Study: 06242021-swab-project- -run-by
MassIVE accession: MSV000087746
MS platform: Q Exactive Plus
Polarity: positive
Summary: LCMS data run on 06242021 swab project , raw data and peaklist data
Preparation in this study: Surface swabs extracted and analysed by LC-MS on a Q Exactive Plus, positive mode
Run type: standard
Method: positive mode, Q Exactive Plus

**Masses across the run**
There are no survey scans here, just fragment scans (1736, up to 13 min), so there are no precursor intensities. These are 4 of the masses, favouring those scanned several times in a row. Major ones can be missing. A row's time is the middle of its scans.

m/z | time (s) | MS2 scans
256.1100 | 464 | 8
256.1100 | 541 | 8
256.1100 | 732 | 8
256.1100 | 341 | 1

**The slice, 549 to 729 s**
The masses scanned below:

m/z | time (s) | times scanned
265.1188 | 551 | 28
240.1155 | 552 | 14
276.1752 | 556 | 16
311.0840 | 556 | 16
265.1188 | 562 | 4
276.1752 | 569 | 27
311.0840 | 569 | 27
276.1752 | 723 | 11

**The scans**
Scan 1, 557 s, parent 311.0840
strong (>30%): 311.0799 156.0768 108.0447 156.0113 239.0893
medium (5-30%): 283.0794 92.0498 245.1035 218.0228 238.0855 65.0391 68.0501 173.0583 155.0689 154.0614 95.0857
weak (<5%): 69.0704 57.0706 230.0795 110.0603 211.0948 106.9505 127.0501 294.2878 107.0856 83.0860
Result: [M+H]+ of C12H14N4O4S; probably Sulfadimethoxine, COc1cc(NS(=O)(=O)c2ccc(N)cc2)nc(OC)n1 or a near isomer.
Structure candidates for C12H14N4O4S [M+H]+, most likely first:
- Sulfadimethoxine, COc1cc(NS(=O)(=O)c2ccc(N)cc2)nc(OC)n1 0.16
- Sulfadoxine, COc1ncnc(NS(=O)(=O)c2ccc(N)cc2)c1OC 0.03
- something else 0.81
Annotated peaks:
- 57.0706: C4H9+
- 65.0391: C5H5+
- 68.0501: C4H6N+
- 69.0704: C5H9+
- 83.0860: C6H11+
- 92.0498: C6H6N+
- 95.0857: C7H11+
- 107.0856: C8H11+
- 108.0447: C6H6NO+
- 110.0603: C6H8NO+
- 127.0501: C5H7N2O2+
- 154.0614: C6H8N3O2+
- 156.0113: C6H6NO2S+
- 156.0768: C6H10N3O2+
- 218.0228: C6H8N3O4S+ (loss of C6H7N)
- 239.0893: C10H13N3O4+•
- 245.1035: C12H13N4O2+ (loss of H2O2S)
- 311.0799: C12H15N4O4S+ precursor

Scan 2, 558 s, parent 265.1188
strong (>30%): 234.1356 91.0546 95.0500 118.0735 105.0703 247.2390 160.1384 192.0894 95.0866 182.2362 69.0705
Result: Tentative composition C13H17N2O4+.
Structure candidates for C13H16N2O4 [M+H]+, most likely first:
- 2,2,3,3-tetramethyl-5,6-dinitro-1H-indene, CC1(C)Cc2cc([N+](=O)[O-])c([N+](=O)[O-])cc2C1(C)C 0.20
- something else 0.80
Annotated peaks:
- 69.0705: C5H9+
- 91.0546: C7H7+
- 95.0500: C6H7O+
- 105.0703: C8H9+
- 192.0894: C10H12N2O2+•

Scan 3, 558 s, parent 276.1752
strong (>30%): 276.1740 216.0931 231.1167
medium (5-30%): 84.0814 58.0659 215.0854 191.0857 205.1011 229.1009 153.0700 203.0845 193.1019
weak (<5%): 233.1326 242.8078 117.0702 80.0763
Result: Likely cyclobenzaprine, CN(C)CCC=C1c2ccccc2C=Cc2ccccc21 (C20H21N, [M+H]+). Likely class: Dibenzocycloheptenes.
Structure candidates for C20H21N [M+H]+, most likely first:
- cyclobenzaprine, CN(C)CCC=C1c2ccccc2C=Cc2ccccc21 0.76
- something else 0.24
Annotated peaks:
- 58.0659: C3H8N+ dimethyliminium
- 84.0814: C5H10N+
- 117.0702: C9H9+
- 153.0700: C12H9+
- 191.0857: C15H11+ (loss of C5H11N)
- 193.1019: C15H13+ (loss of C5H9N)
- 205.1011: C16H13+ (loss of C4H9N)
- 216.0931: C17H12+•
- 231.1167: C18H15+ (loss of C2H7N)
- 233.1326: C18H17+ (loss of C2H5N)
- 276.1740: C20H22N+ precursor

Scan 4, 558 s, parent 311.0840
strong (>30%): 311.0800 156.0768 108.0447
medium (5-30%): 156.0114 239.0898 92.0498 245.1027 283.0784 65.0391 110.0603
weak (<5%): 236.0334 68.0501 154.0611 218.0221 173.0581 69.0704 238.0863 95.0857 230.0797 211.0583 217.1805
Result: [M+H]+ of C12H14N4O4S; a weak lead is Sulfadimethoxine, COc1cc(NS(=O)(=O)c2ccc(N)cc2)nc(OC)n1 or something close to it.
Structure candidates for C12H14N4O4S [M+H]+, most likely first:
- Sulfadimethoxine, COc1cc(NS(=O)(=O)c2ccc(N)cc2)nc(OC)n1 0.45
- Sulfadoxine, COc1ncnc(NS(=O)(=O)c2ccc(N)cc2)c1OC 0.16
- sulphamoprine, COc1cc(OC)nc(NS(=O)(=O)c2ccc(N)cc2)n1 0.07
- something else 0.32
Annotated peaks:
- 65.0391: C5H5+
- 68.0501: C4H6N+
- 69.0704: C5H9+
- 92.0498: C6H6N+
- 95.0857: C7H11+
- 108.0447: C6H6NO+
- 110.0603: C6H8NO+
- 154.0611: C6H8N3O2+
- 156.0114: C6H6NO2S+
- 156.0768: C6H10N3O2+
- 239.0898: C10H13N3O4+•
- 245.1027: C12H13N4O2+ (loss of H2O2S)
- 311.0800: C12H15N4O4S+ precursor

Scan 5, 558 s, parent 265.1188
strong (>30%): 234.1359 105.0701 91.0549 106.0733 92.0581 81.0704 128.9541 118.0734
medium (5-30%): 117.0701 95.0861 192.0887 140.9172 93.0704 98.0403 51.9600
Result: Tentative composition C13H17N2O4+.
Annotated peaks:
- 81.0704: C6H9+
- 91.0549: C7H7+
- 93.0704: C7H9+
- 95.0861: C7H11+
- 105.0701: C8H9+
- 117.0701: C9H9+
- 192.0887: C10H12N2O2+•

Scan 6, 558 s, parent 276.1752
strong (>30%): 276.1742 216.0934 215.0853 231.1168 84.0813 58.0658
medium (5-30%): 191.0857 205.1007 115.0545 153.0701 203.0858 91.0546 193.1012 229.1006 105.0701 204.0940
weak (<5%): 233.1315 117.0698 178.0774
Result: Likely cyclobenzaprine, CN(C)CCC=C1c2ccccc2C=Cc2ccccc21 (C20H21N, [M+H]+). Likely class: Dibenzocycloheptenes.
Structure candidates for C20H21N [M+H]+, most likely first:
- cyclobenzaprine, CN(C)CCC=C1c2ccccc2C=Cc2ccccc21 0.76
- something else 0.24
Annotated peaks:
- 58.0658: C3H8N+ dimethyliminium
- 84.0813: C5H10N+
- 91.0546: C7H7+ benzyl/tropylium
- 105.0701: C8H9+
- 115.0545: C9H7+
- 117.0698: C9H9+
- 153.0701: C12H9+
- 191.0857: C15H11+ (loss of C5H11N)
- 193.1012: C15H13+ (loss of C5H9N)
- 203.0858: C16H11+ (loss of C4H11N)
- 205.1007: C16H13+ (loss of C4H9N)
- 216.0934: C17H12+•
- 231.1168: C18H15+ (loss of C2H7N)
- 276.1742: C20H22N+ precursor

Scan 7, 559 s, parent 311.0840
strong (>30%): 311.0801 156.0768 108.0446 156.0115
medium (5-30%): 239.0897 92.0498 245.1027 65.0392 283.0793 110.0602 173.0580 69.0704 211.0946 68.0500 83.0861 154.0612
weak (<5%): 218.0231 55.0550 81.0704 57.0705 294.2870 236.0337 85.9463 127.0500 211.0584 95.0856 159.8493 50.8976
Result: [M+H]+ of C12H14N4O4S; a weak lead is Sulfadimethoxine, COc1cc(NS(=O)(=O)c2ccc(N)cc2)nc(OC)n1 or something close to it.
Structure candidates for C12H14N4O4S [M+H]+, most likely first:
- Sulfadimethoxine, COc1cc(NS(=O)(=O)c2ccc(N)cc2)nc(OC)n1 0.44
- Sulfadoxine, COc1ncnc(NS(=O)(=O)c2ccc(N)cc2)c1OC 0.16
- sulphamoprine, COc1cc(OC)nc(NS(=O)(=O)c2ccc(N)cc2)n1 0.07
- something else 0.33
Annotated peaks:
- 55.0550: C4H7+
- 57.0705: C4H9+
- 65.0392: C5H5+
- 68.0500: C4H6N+
- 69.0704: C5H9+
- 81.0704: C6H9+
- 83.0861: C6H11+
- 92.0498: C6H6N+
- 95.0856: C7H11+
- 108.0446: C6H6NO+
- 110.0602: C6H8NO+
- 127.0500: C5H7N2O2+
- 154.0612: C6H8N3O2+
- 156.0115: C6H6NO2S+
- 156.0768: C6H10N3O2+
- 173.0580: C9H7N3O+•
- 218.0231: C6H8N3O4S+ (loss of C6H7N)
- 239.0897: C10H13N3O4+•
- 245.1027: C12H13N4O2+ (loss of H2O2S)
- 311.0801: C12H15N4O4S+ precursor

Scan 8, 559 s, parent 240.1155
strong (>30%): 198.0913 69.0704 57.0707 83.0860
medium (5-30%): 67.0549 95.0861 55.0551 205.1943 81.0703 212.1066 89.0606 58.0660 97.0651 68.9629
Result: Likely formula C13H18ClNO ([M+H]+, ion C13H19ClNO+). This scan alone may not settle the call.
Annotated peaks:
- 55.0551: C4H7+
- 57.0707: C4H9+
- 58.0660: C3H8N+
- 67.0549: C5H7+
- 69.0704: C5H9+
- 81.0703: C6H9+
- 83.0860: C6H11+
- 95.0861: C7H11+
- 97.0651: C6H9O+

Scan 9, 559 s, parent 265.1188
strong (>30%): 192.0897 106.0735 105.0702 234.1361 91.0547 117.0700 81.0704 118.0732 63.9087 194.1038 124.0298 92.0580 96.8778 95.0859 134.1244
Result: Tentative composition C13H17N2O4+.
Annotated peaks:
- 81.0704: C6H9+
- 91.0547: C7H7+
- 95.0859: C7H11+
- 105.0702: C8H9+
- 117.0700: C9H9+
- 192.0897: C10H12N2O2+•

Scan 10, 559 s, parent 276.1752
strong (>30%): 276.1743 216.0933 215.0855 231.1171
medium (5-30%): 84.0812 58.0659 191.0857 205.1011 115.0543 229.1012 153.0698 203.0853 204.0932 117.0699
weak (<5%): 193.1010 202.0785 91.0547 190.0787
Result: Likely cyclobenzaprine, CN(C)CCC=C1c2ccccc2C=Cc2ccccc21 (C20H21N, [M+H]+). Likely class: Dibenzocycloheptenes.
Structure candidates for C20H21N [M+H]+, most likely first:
- cyclobenzaprine, CN(C)CCC=C1c2ccccc2C=Cc2ccccc21 0.76
- something else 0.24
Annotated peaks:
- 58.0659: C3H8N+ dimethyliminium
- 84.0812: C5H10N+
- 91.0547: C7H7+ benzyl/tropylium
- 115.0543: C9H7+
- 117.0699: C9H9+
- 153.0698: C12H9+
- 191.0857: C15H11+ (loss of C5H11N)
- 193.1010: C15H13+ (loss of C5H9N)
- 203.0853: C16H11+ (loss of C4H11N)
- 204.0932: C16H12+•
- 205.1011: C16H13+ (loss of C4H9N)
- 216.0933: C17H12+•
- 231.1171: C18H15+ (loss of C2H7N)
- 276.1743: C20H22N+ precursor

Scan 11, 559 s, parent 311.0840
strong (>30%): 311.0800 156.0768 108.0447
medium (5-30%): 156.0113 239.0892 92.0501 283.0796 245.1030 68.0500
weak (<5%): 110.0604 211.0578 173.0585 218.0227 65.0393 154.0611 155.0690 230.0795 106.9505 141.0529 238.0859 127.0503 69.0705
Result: [M+H]+ of C12H14N4O4S; probably Sulfadimethoxine, COc1cc(NS(=O)(=O)c2ccc(N)cc2)nc(OC)n1 or a near isomer.
Structure candidates for C12H14N4O4S [M+H]+, most likely first:
- Sulfadimethoxine, COc1cc(NS(=O)(=O)c2ccc(N)cc2)nc(OC)n1 0.45
- Sulfadoxine, COc1ncnc(NS(=O)(=O)c2ccc(N)cc2)c1OC 0.16
- sulphamoprine, COc1cc(OC)nc(NS(=O)(=O)c2ccc(N)cc2)n1 0.07
- something else 0.32
Annotated peaks:
- 65.0393: C5H5+
- 68.0500: C4H6N+
- 69.0705: C5H9+
- 92.0501: C6H6N+
- 108.0447: C6H6NO+
- 110.0604: C6H8NO+
- 127.0503: C5H7N2O2+
- 154.0611: C6H8N3O2+
- 156.0113: C6H6NO2S+
- 156.0768: C6H10N3O2+
- 218.0227: C6H8N3O4S+ (loss of C6H7N)
- 245.1030: C12H13N4O2+ (loss of H2O2S)
- 311.0800: C12H15N4O4S+ precursor

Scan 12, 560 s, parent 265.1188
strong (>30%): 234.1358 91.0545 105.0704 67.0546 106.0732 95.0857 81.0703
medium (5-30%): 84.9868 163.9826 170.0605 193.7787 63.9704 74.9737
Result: Likely formula C13H16N2O4 ([M+H]+, ion C13H17N2O4+). This scan alone may not settle the call.
Annotated peaks:
- 67.0546: C5H7+
- 81.0703: C6H9+
- 91.0545: C7H7+
- 95.0857: C7H11+
- 105.0704: C8H9+
- 170.0605: C11H8NO+

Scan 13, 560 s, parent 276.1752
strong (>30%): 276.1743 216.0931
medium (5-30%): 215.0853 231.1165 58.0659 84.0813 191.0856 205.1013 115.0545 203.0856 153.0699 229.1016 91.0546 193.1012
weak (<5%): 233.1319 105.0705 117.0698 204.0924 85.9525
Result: Likely cyclobenzaprine, CN(C)CCC=C1c2ccccc2C=Cc2ccccc21 (C20H21N, [M+H]+). Likely class: Dibenzocycloheptenes.
Structure candidates for C20H21N [M+H]+, most likely first:
- cyclobenzaprine, CN(C)CCC=C1c2ccccc2C=Cc2ccccc21 0.76
- something else 0.24
Annotated peaks:
- 58.0659: C3H8N+ dimethyliminium
- 84.0813: C5H10N+
- 91.0546: C7H7+ benzyl/tropylium
- 105.0705: C8H9+
- 115.0545: C9H7+
- 117.0698: C9H9+
- 153.0699: C12H9+
- 191.0856: C15H11+ (loss of C5H11N)
- 193.1012: C15H13+ (loss of C5H9N)
- 203.0856: C16H11+ (loss of C4H11N)
- 205.1013: C16H13+ (loss of C4H9N)
- 216.0931: C17H12+•
- 231.1165: C18H15+ (loss of C2H7N)
- 233.1319: C18H17+ (loss of C2H5N)
- 276.1743: C20H22N+ precursor

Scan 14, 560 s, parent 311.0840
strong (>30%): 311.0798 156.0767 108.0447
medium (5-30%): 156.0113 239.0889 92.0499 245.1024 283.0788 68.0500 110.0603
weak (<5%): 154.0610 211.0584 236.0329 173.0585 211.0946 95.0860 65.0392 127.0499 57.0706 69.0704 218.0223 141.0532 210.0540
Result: [M+H]+ of C12H14N4O4S; probably Sulfadimethoxine, COc1cc(NS(=O)(=O)c2ccc(N)cc2)nc(OC)n1 or a near isomer.
Structure candidates for C12H14N4O4S [M+H]+, most likely first:
- Sulfadimethoxine, COc1cc(NS(=O)(=O)c2ccc(N)cc2)nc(OC)n1 0.45
- Sulfadoxine, COc1ncnc(NS(=O)(=O)c2ccc(N)cc2)c1OC 0.16
- sulphamoprine, COc1cc(OC)nc(NS(=O)(=O)c2ccc(N)cc2)n1 0.07
- something else 0.32
Annotated peaks:
- 57.0706: C4H9+
- 65.0392: C5H5+
- 68.0500: C4H6N+
- 69.0704: C5H9+
- 92.0499: C6H6N+
- 95.0860: C7H11+
- 108.0447: C6H6NO+
- 110.0603: C6H8NO+
- 127.0499: C5H7N2O2+
- 154.0610: C6H8N3O2+
- 156.0113: C6H6NO2S+
- 156.0767: C6H10N3O2+
- 218.0223: C6H8N3O4S+ (loss of C6H7N)
- 311.0798: C12H15N4O4S+ precursor

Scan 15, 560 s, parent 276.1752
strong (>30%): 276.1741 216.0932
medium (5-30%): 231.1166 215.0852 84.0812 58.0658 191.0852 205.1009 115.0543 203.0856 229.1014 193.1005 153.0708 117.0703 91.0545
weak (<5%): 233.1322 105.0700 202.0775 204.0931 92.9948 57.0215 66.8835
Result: Likely cyclobenzaprine, CN(C)CCC=C1c2ccccc2C=Cc2ccccc21 (C20H21N, [M+H]+). Likely class: Dibenzocycloheptenes.
Structure candidates for C20H21N [M+H]+, most likely first:
- cyclobenzaprine, CN(C)CCC=C1c2ccccc2C=Cc2ccccc21 0.76
- something else 0.24
Annotated peaks:
- 58.0658: C3H8N+ dimethyliminium
- 84.0812: C5H10N+
- 91.0545: C7H7+ benzyl/tropylium
- 105.0700: C8H9+
- 115.0543: C9H7+
- 117.0703: C9H9+
- 153.0708: C12H9+
- 191.0852: C15H11+ (loss of C5H11N)
- 193.1005: C15H13+ (loss of C5H9N)
- 203.0856: C16H11+ (loss of C4H11N)
- 205.1009: C16H13+ (loss of C4H9N)
- 216.0932: C17H12+•
- 231.1166: C18H15+ (loss of C2H7N)
- 233.1322: C18H17+ (loss of C2H5N)
- 276.1741: C20H22N+ precursor

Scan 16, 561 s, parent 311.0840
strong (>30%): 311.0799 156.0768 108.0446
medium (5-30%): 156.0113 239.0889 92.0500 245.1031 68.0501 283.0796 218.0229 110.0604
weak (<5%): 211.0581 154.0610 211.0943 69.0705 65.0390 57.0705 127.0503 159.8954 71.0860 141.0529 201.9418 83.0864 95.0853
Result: [M+H]+ of C12H14N4O4S; a weak lead is Sulfadimethoxine, COc1cc(NS(=O)(=O)c2ccc(N)cc2)nc(OC)n1 or something close to it.
Structure candidates for C12H14N4O4S [M+H]+, most likely first:
- Sulfadimethoxine, COc1cc(NS(=O)(=O)c2ccc(N)cc2)nc(OC)n1 0.45
- Sulfadoxine, COc1ncnc(NS(=O)(=O)c2ccc(N)cc2)c1OC 0.16
- sulphamoprine, COc1cc(OC)nc(NS(=O)(=O)c2ccc(N)cc2)n1 0.07
- something else 0.32
Annotated peaks:
- 57.0705: C4H9+
- 65.0390: C5H5+
- 68.0501: C4H6N+
- 69.0705: C5H9+
- 71.0860: C5H11+
- 83.0864: C6H11+
- 92.0500: C6H6N+
- 95.0853: C7H11+
- 108.0446: C6H6NO+
- 110.0604: C6H8NO+
- 127.0503: C5H7N2O2+
- 154.0610: C6H8N3O2+
- 156.0113: C6H6NO2S+
- 156.0768: C6H10N3O2+
- 218.0229: C6H8N3O4S+ (loss of C6H7N)
- 245.1031: C12H13N4O2+ (loss of H2O2S)
- 311.0799: C12H15N4O4S+ precursor

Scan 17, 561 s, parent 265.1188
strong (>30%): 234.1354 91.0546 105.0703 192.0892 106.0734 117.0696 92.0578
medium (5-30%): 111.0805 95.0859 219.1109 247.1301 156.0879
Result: Tentative composition C13H17N2O4+.
Annotated peaks:
- 91.0546: C7H7+
- 95.0859: C7H11+
- 105.0703: C8H9+
- 111.0805: C7H11O+
- 117.0696: C9H9+
- 192.0892: C10H12N2O2+•

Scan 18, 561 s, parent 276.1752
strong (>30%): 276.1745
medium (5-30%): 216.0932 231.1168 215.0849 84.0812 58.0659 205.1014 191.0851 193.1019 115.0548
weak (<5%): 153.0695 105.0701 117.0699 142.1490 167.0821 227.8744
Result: Likely cyclobenzaprine, CN(C)CCC=C1c2ccccc2C=Cc2ccccc21 (C20H21N, [M+H]+). Likely class: Dibenzocycloheptenes.
Structure candidates for C20H21N [M+H]+, most likely first:
- cyclobenzaprine, CN(C)CCC=C1c2ccccc2C=Cc2ccccc21 0.75
- something else 0.25
Annotated peaks:
- 58.0659: C3H8N+ dimethyliminium
- 84.0812: C5H10N+
- 105.0701: C8H9+
- 115.0548: C9H7+
- 117.0699: C9H9+
- 153.0695: C12H9+
- 191.0851: C15H11+ (loss of C5H11N)
- 193.1019: C15H13+ (loss of C5H9N)
- 205.1014: C16H13+ (loss of C4H9N)
- 216.0932: C17H12+•
- 231.1168: C18H15+ (loss of C2H7N)
- 276.1745: C20H22N+ precursor

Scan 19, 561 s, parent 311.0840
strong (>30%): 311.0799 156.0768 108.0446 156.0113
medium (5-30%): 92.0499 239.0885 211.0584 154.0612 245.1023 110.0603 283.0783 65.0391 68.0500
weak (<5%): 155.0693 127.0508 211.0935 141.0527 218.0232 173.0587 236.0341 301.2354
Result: [M+H]+ of C12H14N4O4S; probably Sulfadimethoxine, COc1cc(NS(=O)(=O)c2ccc(N)cc2)nc(OC)n1 or a near isomer.
Structure candidates for C12H14N4O4S [M+H]+, most likely first:
- Sulfadimethoxine, COc1cc(NS(=O)(=O)c2ccc(N)cc2)nc(OC)n1 0.45
- Sulfadoxine, COc1ncnc(NS(=O)(=O)c2ccc(N)cc2)c1OC 0.16
- sulphamoprine, COc1cc(OC)nc(NS(=O)(=O)c2ccc(N)cc2)n1 0.07
- something else 0.32
Annotated peaks:
- 65.0391: C5H5+
- 68.0500: C4H6N+
- 92.0499: C6H6N+
- 108.0446: C6H6NO+
- 110.0603: C6H8NO+
- 127.0508: C5H7N2O2+
- 154.0612: C6H8N3O2+
- 156.0113: C6H6NO2S+
- 156.0768: C6H10N3O2+
- 218.0232: C6H8N3O4S+ (loss of C6H7N)
- 311.0799: C12H15N4O4S+ precursor

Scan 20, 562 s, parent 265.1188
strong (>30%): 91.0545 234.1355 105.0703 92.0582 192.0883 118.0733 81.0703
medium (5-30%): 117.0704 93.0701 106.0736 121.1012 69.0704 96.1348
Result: Tentative composition C13H17N2O4+.
Annotated peaks:
- 69.0704: C5H9+
- 81.0703: C6H9+
- 91.0545: C7H7+
- 93.0701: C7H9+
- 105.0703: C8H9+
- 117.0704: C9H9+
- 121.1012: C9H13+

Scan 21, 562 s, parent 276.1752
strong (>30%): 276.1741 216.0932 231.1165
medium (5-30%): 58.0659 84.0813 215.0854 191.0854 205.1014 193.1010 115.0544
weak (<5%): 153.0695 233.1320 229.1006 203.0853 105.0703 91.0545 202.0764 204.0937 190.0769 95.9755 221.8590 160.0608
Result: Likely cyclobenzaprine, CN(C)CCC=C1c2ccccc2C=Cc2ccccc21 (C20H21N, [M+H]+). Likely class: Dibenzocycloheptenes.
Structure candidates for C20H21N [M+H]+, most likely first:
- cyclobenzaprine, CN(C)CCC=C1c2ccccc2C=Cc2ccccc21 0.76
- something else 0.24
Annotated peaks:
- 58.0659: C3H8N+ dimethyliminium
- 84.0813: C5H10N+
- 91.0545: C7H7+ benzyl/tropylium
- 105.0703: C8H9+
- 115.0544: C9H7+
- 153.0695: C12H9+
- 191.0854: C15H11+ (loss of C5H11N)
- 193.1010: C15H13+ (loss of C5H9N)
- 203.0853: C16H11+ (loss of C4H11N)
- 205.1014: C16H13+ (loss of C4H9N)
- 216.0932: C17H12+•
- 231.1165: C18H15+ (loss of C2H7N)
- 233.1320: C18H17+ (loss of C2H5N)
- 276.1741: C20H22N+ precursor

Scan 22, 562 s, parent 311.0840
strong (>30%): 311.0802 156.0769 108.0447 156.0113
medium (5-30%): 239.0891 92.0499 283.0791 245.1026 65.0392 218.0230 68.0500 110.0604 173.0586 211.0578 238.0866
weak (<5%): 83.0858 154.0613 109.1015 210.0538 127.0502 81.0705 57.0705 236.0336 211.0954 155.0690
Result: [M+H]+ of C12H14N4O4S; probably Sulfadimethoxine, COc1cc(NS(=O)(=O)c2ccc(N)cc2)nc(OC)n1 or a near isomer.
Structure candidates for C12H14N4O4S [M+H]+, most likely first:
- Sulfadimethoxine, COc1cc(NS(=O)(=O)c2ccc(N)cc2)nc(OC)n1 0.45
- Sulfadoxine, COc1ncnc(NS(=O)(=O)c2ccc(N)cc2)c1OC 0.16
- sulphamoprine, COc1cc(OC)nc(NS(=O)(=O)c2ccc(N)cc2)n1 0.07
- something else 0.32
Annotated peaks:
- 57.0705: C4H9+
- 65.0392: C5H5+
- 68.0500: C4H6N+
- 81.0705: C6H9+
- 83.0858: C6H11+
- 92.0499: C6H6N+
- 108.0447: C6H6NO+
- 109.1015: C8H13+
- 110.0604: C6H8NO+
- 127.0502: C5H7N2O2+
- 154.0613: C6H8N3O2+
- 156.0113: C6H6NO2S+
- 156.0769: C6H10N3O2+
- 218.0230: C6H8N3O4S+ (loss of C6H7N)
- 245.1026: C12H13N4O2+ (loss of H2O2S)
- 311.0802: C12H15N4O4S+ precursor

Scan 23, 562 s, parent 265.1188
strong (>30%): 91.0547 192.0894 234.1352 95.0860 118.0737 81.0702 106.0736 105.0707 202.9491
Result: Likely formula C13H16N2O4 ([M+H]+, ion C13H17N2O4+). This scan alone may not settle the call.
Annotated peaks:
- 81.0702: C6H9+
- 91.0547: C7H7+
- 95.0860: C7H11+
- 105.0707: C8H9+
- 192.0894: C10H12N2O2+•

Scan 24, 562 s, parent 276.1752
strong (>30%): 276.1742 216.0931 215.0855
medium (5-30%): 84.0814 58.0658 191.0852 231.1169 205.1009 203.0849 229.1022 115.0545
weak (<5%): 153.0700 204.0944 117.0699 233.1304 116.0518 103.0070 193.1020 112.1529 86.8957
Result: Likely cyclobenzaprine, CN(C)CCC=C1c2ccccc2C=Cc2ccccc21 (C20H21N, [M+H]+). Likely class: Dibenzocycloheptenes.
Structure candidates for C20H21N [M+H]+, most likely first:
- cyclobenzaprine, CN(C)CCC=C1c2ccccc2C=Cc2ccccc21 0.76
- something else 0.24
Annotated peaks:
- 58.0658: C3H8N+ dimethyliminium
- 84.0814: C5H10N+
- 115.0545: C9H7+
- 117.0699: C9H9+
- 153.0700: C12H9+
- 191.0852: C15H11+ (loss of C5H11N)
- 193.1020: C15H13+ (loss of C5H9N)
- 203.0849: C16H11+ (loss of C4H11N)
- 204.0944: C16H12+•
- 205.1009: C16H13+ (loss of C4H9N)
- 216.0931: C17H12+•
- 231.1169: C18H15+ (loss of C2H7N)
- 276.1742: C20H22N+ precursor

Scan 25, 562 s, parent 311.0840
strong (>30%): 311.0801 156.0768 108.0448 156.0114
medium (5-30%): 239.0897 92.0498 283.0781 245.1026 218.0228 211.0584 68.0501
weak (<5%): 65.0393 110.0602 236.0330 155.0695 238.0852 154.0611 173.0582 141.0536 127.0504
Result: [M+H]+ of C12H14N4O4S; probably Sulfadimethoxine, COc1cc(NS(=O)(=O)c2ccc(N)cc2)nc(OC)n1 or a near isomer.
Structure candidates for C12H14N4O4S [M+H]+, most likely first:
- Sulfadimethoxine, COc1cc(NS(=O)(=O)c2ccc(N)cc2)nc(OC)n1 0.45
- Sulfadoxine, COc1ncnc(NS(=O)(=O)c2ccc(N)cc2)c1OC 0.16
- sulphamoprine, COc1cc(OC)nc(NS(=O)(=O)c2ccc(N)cc2)n1 0.07
- something else 0.32
Annotated peaks:
- 65.0393: C5H5+
- 68.0501: C4H6N+
- 92.0498: C6H6N+
- 108.0448: C6H6NO+
- 110.0602: C6H8NO+
- 127.0504: C5H7N2O2+
- 154.0611: C6H8N3O2+
- 155.0695: C8H11O3+
- 156.0114: C6H6NO2S+
- 156.0768: C6H10N3O2+
- 218.0228: C6H8N3O4S+ (loss of C6H7N)
- 239.0897: C10H13N3O4+•
- 245.1026: C12H13N4O2+ (loss of H2O2S)
- 311.0801: C12H15N4O4S+ precursor

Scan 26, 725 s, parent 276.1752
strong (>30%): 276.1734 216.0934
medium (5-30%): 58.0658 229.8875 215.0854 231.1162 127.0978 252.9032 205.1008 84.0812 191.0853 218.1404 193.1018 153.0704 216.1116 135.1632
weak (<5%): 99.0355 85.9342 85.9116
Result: Likely formula C20H21N ([M+H]+, ion C20H22N+). Likely class: Dibenzocycloheptenes.
Annotated peaks:
- 58.0658: C3H8N+
- 84.0812: C5H10N+
- 153.0704: C12H9+
- 191.0853: C15H11+ (loss of C5H11N)
- 193.1018: C15H13+ (loss of C5H9N)
- 205.1008: C16H13+ (loss of C4H9N)
- 216.0934: C17H12+•
- 231.1162: C18H15+ (loss of C2H7N)
- 276.1734: C20H22N+ precursor

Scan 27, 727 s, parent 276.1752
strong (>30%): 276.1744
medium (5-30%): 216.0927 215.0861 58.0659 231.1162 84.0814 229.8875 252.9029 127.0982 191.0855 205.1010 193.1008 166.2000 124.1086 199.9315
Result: Likely formula C20H21N ([M+H]+, ion C20H22N+). Likely class: Dibenzocycloheptenes.
Annotated peaks:
- 58.0659: C3H8N+
- 84.0814: C5H10N+
- 191.0855: C15H11+ (loss of C5H11N)
- 193.1008: C15H13+ (loss of C5H9N)
- 205.1010: C16H13+ (loss of C4H9N)
- 216.0927: C17H12+•
- 231.1162: C18H15+ (loss of C2H7N)
- 276.1744: C20H22N+ precursor

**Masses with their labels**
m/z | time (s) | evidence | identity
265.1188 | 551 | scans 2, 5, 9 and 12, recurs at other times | probably C13H16N2O4 [M+H]+ (perhaps background, or a peak's tail)
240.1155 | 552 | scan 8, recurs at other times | probably C13H18ClNO [M+H]+ (perhaps background, or a peak's tail)
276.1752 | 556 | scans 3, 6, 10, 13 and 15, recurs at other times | likely cyclobenzaprine, C20H21N [M+H]+ (perhaps background, or a peak's tail)
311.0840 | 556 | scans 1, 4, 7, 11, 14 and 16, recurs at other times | likely Sulfadimethoxine or an isomer, C12H14N4O4S [M+H]+, often an added standard (perhaps background, or a peak's tail)
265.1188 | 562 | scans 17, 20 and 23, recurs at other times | probably C13H16N2O4 [M+H]+ (perhaps background, or a peak's tail)
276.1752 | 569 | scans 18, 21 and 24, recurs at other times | likely cyclobenzaprine, C20H21N [M+H]+ (perhaps background, or a peak's tail)
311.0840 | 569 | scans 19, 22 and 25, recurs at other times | likely Sulfadimethoxine or an isomer, C12H14N4O4S [M+H]+, often an added standard (perhaps background, or a peak's tail)
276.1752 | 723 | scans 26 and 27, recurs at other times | probably C20H21N [M+H]+ (perhaps background, or a peak's tail)